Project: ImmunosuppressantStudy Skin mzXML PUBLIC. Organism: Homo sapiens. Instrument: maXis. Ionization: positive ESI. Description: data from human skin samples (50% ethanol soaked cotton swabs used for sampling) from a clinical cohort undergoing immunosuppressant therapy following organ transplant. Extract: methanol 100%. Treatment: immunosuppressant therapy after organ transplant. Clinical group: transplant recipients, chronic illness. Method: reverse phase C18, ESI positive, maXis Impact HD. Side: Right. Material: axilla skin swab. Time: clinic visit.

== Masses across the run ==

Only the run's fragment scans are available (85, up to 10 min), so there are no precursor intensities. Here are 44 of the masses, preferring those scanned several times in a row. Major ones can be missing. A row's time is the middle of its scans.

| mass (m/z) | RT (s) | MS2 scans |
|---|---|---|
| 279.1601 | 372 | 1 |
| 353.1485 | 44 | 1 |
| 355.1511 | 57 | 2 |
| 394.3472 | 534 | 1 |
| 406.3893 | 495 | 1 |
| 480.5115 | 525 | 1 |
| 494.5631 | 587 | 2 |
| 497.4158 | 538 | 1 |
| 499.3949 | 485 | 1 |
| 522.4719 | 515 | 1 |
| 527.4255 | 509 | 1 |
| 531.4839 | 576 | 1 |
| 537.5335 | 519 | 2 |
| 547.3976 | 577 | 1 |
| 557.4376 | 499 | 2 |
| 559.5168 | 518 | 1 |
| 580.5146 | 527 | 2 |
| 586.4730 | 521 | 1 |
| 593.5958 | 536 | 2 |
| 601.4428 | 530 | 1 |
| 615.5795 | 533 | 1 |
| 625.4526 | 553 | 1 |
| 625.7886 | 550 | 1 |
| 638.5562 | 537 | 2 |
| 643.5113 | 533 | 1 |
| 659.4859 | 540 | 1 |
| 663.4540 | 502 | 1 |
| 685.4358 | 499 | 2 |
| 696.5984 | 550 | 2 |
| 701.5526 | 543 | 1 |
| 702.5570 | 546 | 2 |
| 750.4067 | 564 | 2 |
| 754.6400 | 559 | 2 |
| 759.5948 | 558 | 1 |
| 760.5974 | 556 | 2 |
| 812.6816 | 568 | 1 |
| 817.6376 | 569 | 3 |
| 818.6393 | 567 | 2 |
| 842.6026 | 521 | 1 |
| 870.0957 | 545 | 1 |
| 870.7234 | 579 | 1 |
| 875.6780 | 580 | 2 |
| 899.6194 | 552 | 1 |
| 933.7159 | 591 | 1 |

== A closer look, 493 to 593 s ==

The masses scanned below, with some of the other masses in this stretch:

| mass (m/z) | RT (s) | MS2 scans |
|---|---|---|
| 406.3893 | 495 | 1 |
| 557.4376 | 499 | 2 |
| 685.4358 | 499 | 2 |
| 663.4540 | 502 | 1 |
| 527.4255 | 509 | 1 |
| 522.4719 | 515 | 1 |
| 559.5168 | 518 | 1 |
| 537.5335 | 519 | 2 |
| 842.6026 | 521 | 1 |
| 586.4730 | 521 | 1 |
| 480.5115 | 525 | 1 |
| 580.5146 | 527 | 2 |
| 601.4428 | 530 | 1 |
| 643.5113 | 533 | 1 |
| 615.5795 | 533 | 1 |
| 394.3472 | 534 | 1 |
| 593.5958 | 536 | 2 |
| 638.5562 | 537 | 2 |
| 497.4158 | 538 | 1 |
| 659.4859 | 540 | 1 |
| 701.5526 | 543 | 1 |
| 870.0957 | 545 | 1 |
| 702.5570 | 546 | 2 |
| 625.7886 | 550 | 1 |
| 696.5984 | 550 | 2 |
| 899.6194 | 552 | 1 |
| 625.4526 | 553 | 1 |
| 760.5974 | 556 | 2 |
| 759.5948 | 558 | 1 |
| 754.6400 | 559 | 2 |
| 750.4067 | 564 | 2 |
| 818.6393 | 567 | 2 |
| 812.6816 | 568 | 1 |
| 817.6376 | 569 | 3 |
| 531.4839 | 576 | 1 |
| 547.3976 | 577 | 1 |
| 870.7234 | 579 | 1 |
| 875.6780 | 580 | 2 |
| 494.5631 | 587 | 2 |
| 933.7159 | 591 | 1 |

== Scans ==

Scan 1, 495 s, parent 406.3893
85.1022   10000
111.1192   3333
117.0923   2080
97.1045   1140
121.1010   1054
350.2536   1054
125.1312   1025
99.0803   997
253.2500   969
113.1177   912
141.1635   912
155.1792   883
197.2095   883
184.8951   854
Low-mass fragments fit 155.1792 C11H23+, 141.1635 C10H21+, 121.1010 C9H13+, 85.1022 C6H13+. No formula scored well. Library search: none.

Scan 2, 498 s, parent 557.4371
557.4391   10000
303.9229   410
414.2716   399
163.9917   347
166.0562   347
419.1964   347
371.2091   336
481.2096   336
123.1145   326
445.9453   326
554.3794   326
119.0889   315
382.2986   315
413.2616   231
Ion formula probably C30H62NaO7+. Another ion of the same compound would help confirm this.

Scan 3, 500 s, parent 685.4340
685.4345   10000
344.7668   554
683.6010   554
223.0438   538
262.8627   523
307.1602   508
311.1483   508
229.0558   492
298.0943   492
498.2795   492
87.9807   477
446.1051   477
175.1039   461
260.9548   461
Composition C42H63NaO4P+; not identified further. Another ion of the same compound would help confirm this.

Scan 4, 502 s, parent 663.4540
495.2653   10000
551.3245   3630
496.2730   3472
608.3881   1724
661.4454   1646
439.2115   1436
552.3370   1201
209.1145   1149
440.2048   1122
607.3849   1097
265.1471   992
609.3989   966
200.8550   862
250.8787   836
Tentatively Tris(2,4-di-tert-butylphenyl)phosphate, CC(C)(C)c1ccc(OP(=O)(Oc2ccc(C(C)(C)C)cc2C(C)(C)C)Oc2ccc(C(C)(C)C)cc2C(C)(C)C)c(C(C)(C)C)c1 or a related isomer (C42H63O4P, [M+H]+). A better scan would help confirm this.
Possible structures for C42H63O4P [M+H]+ (probability): 40% Tris(2,4-di-tert-butylphenyl)phosphate, CC(C)(C)c1ccc(OP(=O)(Oc2ccc(C(C)(C)C)cc2C(C)(C)C)Oc2ccc(C(C)(C)C)cc2C(C)(C)C)c(C(C)(C)C)c1 | 5% tris(2,6-ditert-butylphenyl) phosphate, CC(C)(C)c1cccc(C(C)(C)C)c1OP(=O)(Oc1c(C(C)(C)C)cccc1C(C)(C)C)Oc1c(C(C)(C)C)cccc1C(C)(C)C | 55% not listed
Peaks: m/z 552.3370 C34H49O4P+• | m/z 496.2730 C30H41O4P+• | m/z 495.2653 C30H40O4P+

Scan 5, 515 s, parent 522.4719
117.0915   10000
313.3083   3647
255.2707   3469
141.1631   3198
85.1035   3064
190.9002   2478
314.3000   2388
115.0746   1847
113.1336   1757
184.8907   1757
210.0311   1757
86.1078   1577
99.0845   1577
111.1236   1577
Low-mass fragments fit 141.1631 C10H21+, 117.0915 C6H13O2+. No formula scored well. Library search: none.

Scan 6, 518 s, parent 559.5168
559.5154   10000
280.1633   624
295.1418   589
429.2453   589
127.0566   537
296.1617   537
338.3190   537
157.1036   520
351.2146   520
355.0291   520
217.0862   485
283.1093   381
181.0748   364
Composition C34H68N2NaO2+; not identified further. Another ion of the same compound would help confirm this.

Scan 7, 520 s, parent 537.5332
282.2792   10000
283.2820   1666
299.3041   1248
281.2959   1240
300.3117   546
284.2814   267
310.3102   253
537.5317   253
Tentatively N-[2-(hexadecanoylamino)ethyl]hexadecanamide, CCCCCCCCCCCCCCCC(=O)NCCNC(=O)CCCCCCCCCCCCCCC or a related isomer (C34H68N2O2, [M+H]+). Likely class: Fatty Acyls.
Peaks: m/z 537.5317 C34H69N2O2+ (precursor) | m/z 299.3041 C18H39N2O+ | m/z 282.2792 C18H36NO+ | m/z 281.2959 C18H37N2+

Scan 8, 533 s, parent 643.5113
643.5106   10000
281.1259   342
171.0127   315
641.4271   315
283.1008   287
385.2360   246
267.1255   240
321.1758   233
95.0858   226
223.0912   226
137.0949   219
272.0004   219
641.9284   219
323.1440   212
Composition C35H72NaO8+; not identified further. Another ion of the same compound would help confirm this.

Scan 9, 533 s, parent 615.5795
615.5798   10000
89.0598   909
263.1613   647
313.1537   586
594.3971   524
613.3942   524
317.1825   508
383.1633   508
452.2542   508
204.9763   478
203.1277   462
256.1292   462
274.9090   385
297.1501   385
Composition C38H76N2NaO2+; not identified further. Another ion of the same compound would help confirm this.

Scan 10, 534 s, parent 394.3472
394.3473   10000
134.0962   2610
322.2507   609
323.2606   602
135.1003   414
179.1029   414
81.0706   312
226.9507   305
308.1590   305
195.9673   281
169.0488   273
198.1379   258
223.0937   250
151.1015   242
[M+H]+ of C28H43N, probably DODPA, CC(C)(C)CC(C)(C)c1ccc(Nc2ccc(C(C)(C)CC(C)(C)C)cc2)cc1. Likely class: Benzene and substituted derivatives.
Possible structures for C28H43N [M+H]+ (probability): 71% DODPA, CC(C)(C)CC(C)(C)c1ccc(Nc2ccc(C(C)(C)CC(C)(C)C)cc2)cc1 | 5% CCC(C)CC(C)(C)c1ccc(Nc2ccc(C(C)(C)CC(C)(C)C)cc2)cc1 | 24% not listed
Peaks: m/z 394.3473 C28H44N+ (precursor) | m/z 323.2606 C23H33N+• | m/z 134.0962 C9H12N+ | m/z 81.0706 C6H9+

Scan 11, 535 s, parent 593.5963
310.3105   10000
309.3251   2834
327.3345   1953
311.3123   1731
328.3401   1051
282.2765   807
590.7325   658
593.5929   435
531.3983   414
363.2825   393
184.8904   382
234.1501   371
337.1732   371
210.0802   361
Likely formula C38H76N2O2 ([M+H]+, ion C38H77N2O2+). A better scan would help confirm this.
Possible structures for C38H76N2O2 [M+H]+ (probability): 39% CCCCCCCCCCCCCCCCCC(=O)NCCNC(=O)CCCCCCCCCCCCCCCCC | 6% CC(C)CCCCCCCCCCCCCCC(=O)NCCNC(=O)CCCCCCCCCCCCCCC(C)C | 55% not listed
Peaks: m/z 593.5929 C38H77N2O2+ (precursor) | m/z 310.3105 C20H40NO+ | m/z 309.3251 C20H41N2+

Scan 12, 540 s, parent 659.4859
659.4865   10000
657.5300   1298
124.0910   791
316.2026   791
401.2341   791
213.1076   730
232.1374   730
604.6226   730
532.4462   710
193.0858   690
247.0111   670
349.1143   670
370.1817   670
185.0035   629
Ion formula probably C35H72KO8+. Another ion of the same compound would help confirm this.

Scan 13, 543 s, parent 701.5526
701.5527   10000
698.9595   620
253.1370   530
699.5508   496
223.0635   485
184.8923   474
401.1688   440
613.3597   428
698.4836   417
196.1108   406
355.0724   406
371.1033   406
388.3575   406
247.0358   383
Ion formula probably C38H78NaO9+. Another ion of the same compound would help confirm this.

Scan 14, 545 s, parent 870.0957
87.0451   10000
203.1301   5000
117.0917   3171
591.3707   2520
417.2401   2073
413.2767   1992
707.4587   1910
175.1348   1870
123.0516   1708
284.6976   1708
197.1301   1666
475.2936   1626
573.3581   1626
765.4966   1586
Low-mass fragments fit 117.0917 C6H13O2+, 87.0451 C4H7O2+. No formula scored well. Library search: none.

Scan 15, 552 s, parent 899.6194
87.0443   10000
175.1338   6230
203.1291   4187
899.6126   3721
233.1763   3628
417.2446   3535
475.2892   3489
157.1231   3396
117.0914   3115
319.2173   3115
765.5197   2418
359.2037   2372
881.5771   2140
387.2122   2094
Low-mass fragments fit 157.1231 C9H17O2+, 117.0914 C6H13O2+, 87.0443 C4H7O2+. No formula scored well. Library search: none.

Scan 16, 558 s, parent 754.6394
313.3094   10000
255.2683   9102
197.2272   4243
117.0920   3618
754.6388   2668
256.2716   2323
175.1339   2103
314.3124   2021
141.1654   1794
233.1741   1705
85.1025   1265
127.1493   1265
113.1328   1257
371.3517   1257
Ion formula probably C41H88NO10+. This spectrum alone may not be enough to confirm it.
Possible structures for C41H84O10 [M+NH4]+ (probability): 11% CCCCCCCCCCCCCCOCC(C)OCC(C)OCC(C)OCC(C)OCC(C)OCC(C)OCC(C)OCC(C)OCC(C)O (in silico) | 89% not listed
Peaks: m/z 754.6388 C41H88NO10+ (precursor) | m/z 371.3517 C23H47O3+ | m/z 313.3094 C20H41O2+ | m/z 255.2683 C17H35O+ | m/z 233.1741 C12H25O4+ | m/z 197.2272 C14H29+ | m/z 175.1339 C9H19O3+ | m/z 117.0920 C6H13O2+ | m/z 113.1328 C8H17+

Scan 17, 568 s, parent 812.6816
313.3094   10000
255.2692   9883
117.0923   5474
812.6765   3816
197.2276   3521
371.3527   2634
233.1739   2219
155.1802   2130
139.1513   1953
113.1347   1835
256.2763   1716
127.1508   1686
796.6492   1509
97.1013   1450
Likely formula C44H90O11 ([M+NH4]+, ion C44H94NO11+). A better scan would help confirm this.
Possible structures for C44H90O11 [M+NH4]+ (probability): 39% CCCCCCCCCCCCOCCOCCOCCOCCOCCOCCOCCOCCOCCOCCOCCCCCCCCCCCC | 61% not listed
Peaks: m/z 812.6765 C44H94NO11+ (precursor) | m/z 796.6492 C43H90NO11+ | m/z 371.3527 C23H47O3+ | m/z 313.3094 C20H41O2+ | m/z 255.2692 C17H35O+ | m/z 233.1739 C12H25O4+ | m/z 197.2276 C14H29+ | m/z 155.1802 C11H23+ | m/z 97.1013 C7H13+

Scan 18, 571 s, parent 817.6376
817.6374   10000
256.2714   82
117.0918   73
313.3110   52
Elutes with scan 17, and together they fit one molecule, C44H90O11, as [M+NH4]+ there and [M+Na]+ here. So this ion is probably C44H90NaO11+.
Peaks: m/z 817.6374 C44H90NaO11+ (precursor) | m/z 313.3110 C20H41O2+ | m/z 117.0918 C6H13O2+

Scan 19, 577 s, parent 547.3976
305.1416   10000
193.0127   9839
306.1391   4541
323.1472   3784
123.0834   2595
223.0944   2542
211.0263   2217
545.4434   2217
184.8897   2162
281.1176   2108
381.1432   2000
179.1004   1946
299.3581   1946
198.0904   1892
Ion formula probably C33H55O6+. A better scan would help confirm this. Some main peaks are unassigned, so the spectrum may be mixed.

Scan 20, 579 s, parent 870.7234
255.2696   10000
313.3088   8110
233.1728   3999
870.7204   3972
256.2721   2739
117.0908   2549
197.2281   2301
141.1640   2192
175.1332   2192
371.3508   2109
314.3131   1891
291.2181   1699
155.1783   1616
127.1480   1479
Low-mass fragments fit 141.1640 C10H21+, 127.1480 C9H19+. No formula scored well. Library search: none.

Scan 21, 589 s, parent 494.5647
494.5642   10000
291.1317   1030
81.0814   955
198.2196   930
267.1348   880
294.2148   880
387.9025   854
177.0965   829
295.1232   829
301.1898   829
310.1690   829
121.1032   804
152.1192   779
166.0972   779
Ion formula probably C34H72N+. A better scan would help confirm this.

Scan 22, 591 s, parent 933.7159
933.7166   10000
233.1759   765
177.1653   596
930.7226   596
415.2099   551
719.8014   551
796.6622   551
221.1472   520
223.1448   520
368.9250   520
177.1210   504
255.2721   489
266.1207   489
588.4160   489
Ion formula probably C50H102NaO13+. Another ion of the same compound would help confirm this.

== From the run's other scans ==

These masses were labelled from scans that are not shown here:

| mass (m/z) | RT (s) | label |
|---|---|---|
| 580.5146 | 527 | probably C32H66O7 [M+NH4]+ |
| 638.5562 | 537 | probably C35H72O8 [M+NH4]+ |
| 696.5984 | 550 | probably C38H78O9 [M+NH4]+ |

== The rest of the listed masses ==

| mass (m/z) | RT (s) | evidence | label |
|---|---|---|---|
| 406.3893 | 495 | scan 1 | no label |
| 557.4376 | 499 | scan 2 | tentatively C30H62NaO7+ |
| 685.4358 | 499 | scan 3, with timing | probably [M+Na]+ of the molecule that gives 663.4540 (tentatively Tris(2,4-di-tert-butylphenyl)phosphate or an isomer), usually a lab contaminant |
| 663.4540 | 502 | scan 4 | tentatively Tris(2,4-di-tert-butylphenyl)phosphate or an isomer, C42H63O4P [M+H]+, usually a lab contaminant |
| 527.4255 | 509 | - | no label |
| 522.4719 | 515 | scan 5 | no label |
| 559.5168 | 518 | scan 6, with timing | probably [M+Na]+ of the molecule that gives 537.5335 (tentatively N-[2-(hexadecanoylamino)ethyl]hexadecanamide or an isomer), usually a lab contaminant |
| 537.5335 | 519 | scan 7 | tentatively N-[2-(hexadecanoylamino)ethyl]hexadecanamide or an isomer, C34H68N2O2 [M+H]+, usually a lab contaminant |
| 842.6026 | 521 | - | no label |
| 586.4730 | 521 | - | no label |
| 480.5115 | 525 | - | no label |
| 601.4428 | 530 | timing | probably [M+K]+ of the molecule that gives 580.5146 (C32H66O7) |
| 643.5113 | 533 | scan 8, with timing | probably [M+Na]+ of the molecule that gives 638.5562 (C35H72O8) |
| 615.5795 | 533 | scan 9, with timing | probably [M+Na]+ of the molecule that gives 593.5958 (C38H76N2O2) |
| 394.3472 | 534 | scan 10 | likely DODPA, C28H43N [M+H]+, usually a lab contaminant |
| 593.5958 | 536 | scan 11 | probably C38H76N2O2 [M+H]+ |
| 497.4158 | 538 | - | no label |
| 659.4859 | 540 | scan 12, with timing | probably [M+K]+ of the molecule that gives 638.5562 (C35H72O8) |
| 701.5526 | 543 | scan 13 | tentatively C38H78NaO9+ |
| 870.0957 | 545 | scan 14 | no label |
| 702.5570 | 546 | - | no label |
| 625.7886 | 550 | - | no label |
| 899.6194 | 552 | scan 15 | no label |
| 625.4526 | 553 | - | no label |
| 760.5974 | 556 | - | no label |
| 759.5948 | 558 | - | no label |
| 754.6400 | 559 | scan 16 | tentatively C41H88NO10+ |
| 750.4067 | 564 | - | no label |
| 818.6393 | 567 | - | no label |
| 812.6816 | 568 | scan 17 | probably C44H90O11 [M+NH4]+ |
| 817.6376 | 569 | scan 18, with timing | probably [M+Na]+ of the molecule that gives 812.6816 (C44H90O11) |
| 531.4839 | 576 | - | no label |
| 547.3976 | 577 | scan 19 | tentatively C33H55O6+ (the spectrum may be mixed) |
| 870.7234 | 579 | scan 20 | no label |
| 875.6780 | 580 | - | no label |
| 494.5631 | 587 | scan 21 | tentatively C34H72N+ |
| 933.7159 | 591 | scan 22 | tentatively C50H102NaO13+ |

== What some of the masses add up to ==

- At 502 s, 2 masses probably come from one molecule, tentatively Tris(2,4-di-tert-butylphenyl)phosphate or an isomer (C42H63O4P), usually a lab contaminant: 663.4540 [M+H]+ and 685.4358 [M+Na]+.
- At 519 s, 2 masses probably come from one molecule, tentatively N-[2-(hexadecanoylamino)ethyl]hexadecanamide or an isomer (C34H68N2O2), usually a lab contaminant: 537.5335 [M+H]+ and 559.5168 [M+Na]+.
- At 527 s, 2 masses probably come from one molecule, C32H66O7: 580.5146 [M+NH4]+ and 601.4428 [M+K]+.
- At 536 s, 2 masses probably come from one molecule, C38H76N2O2: 593.5958 [M+H]+ and 615.5795 [M+Na]+.
- At 537 s, 3 masses probably come from one molecule, C35H72O8: 638.5562 [M+NH4]+, 643.5113 [M+Na]+ and 659.4859 [M+K]+.
- At 568 s, 2 masses probably come from one molecule, C44H90O11: 812.6816 [M+NH4]+ and 817.6376 [M+Na]+.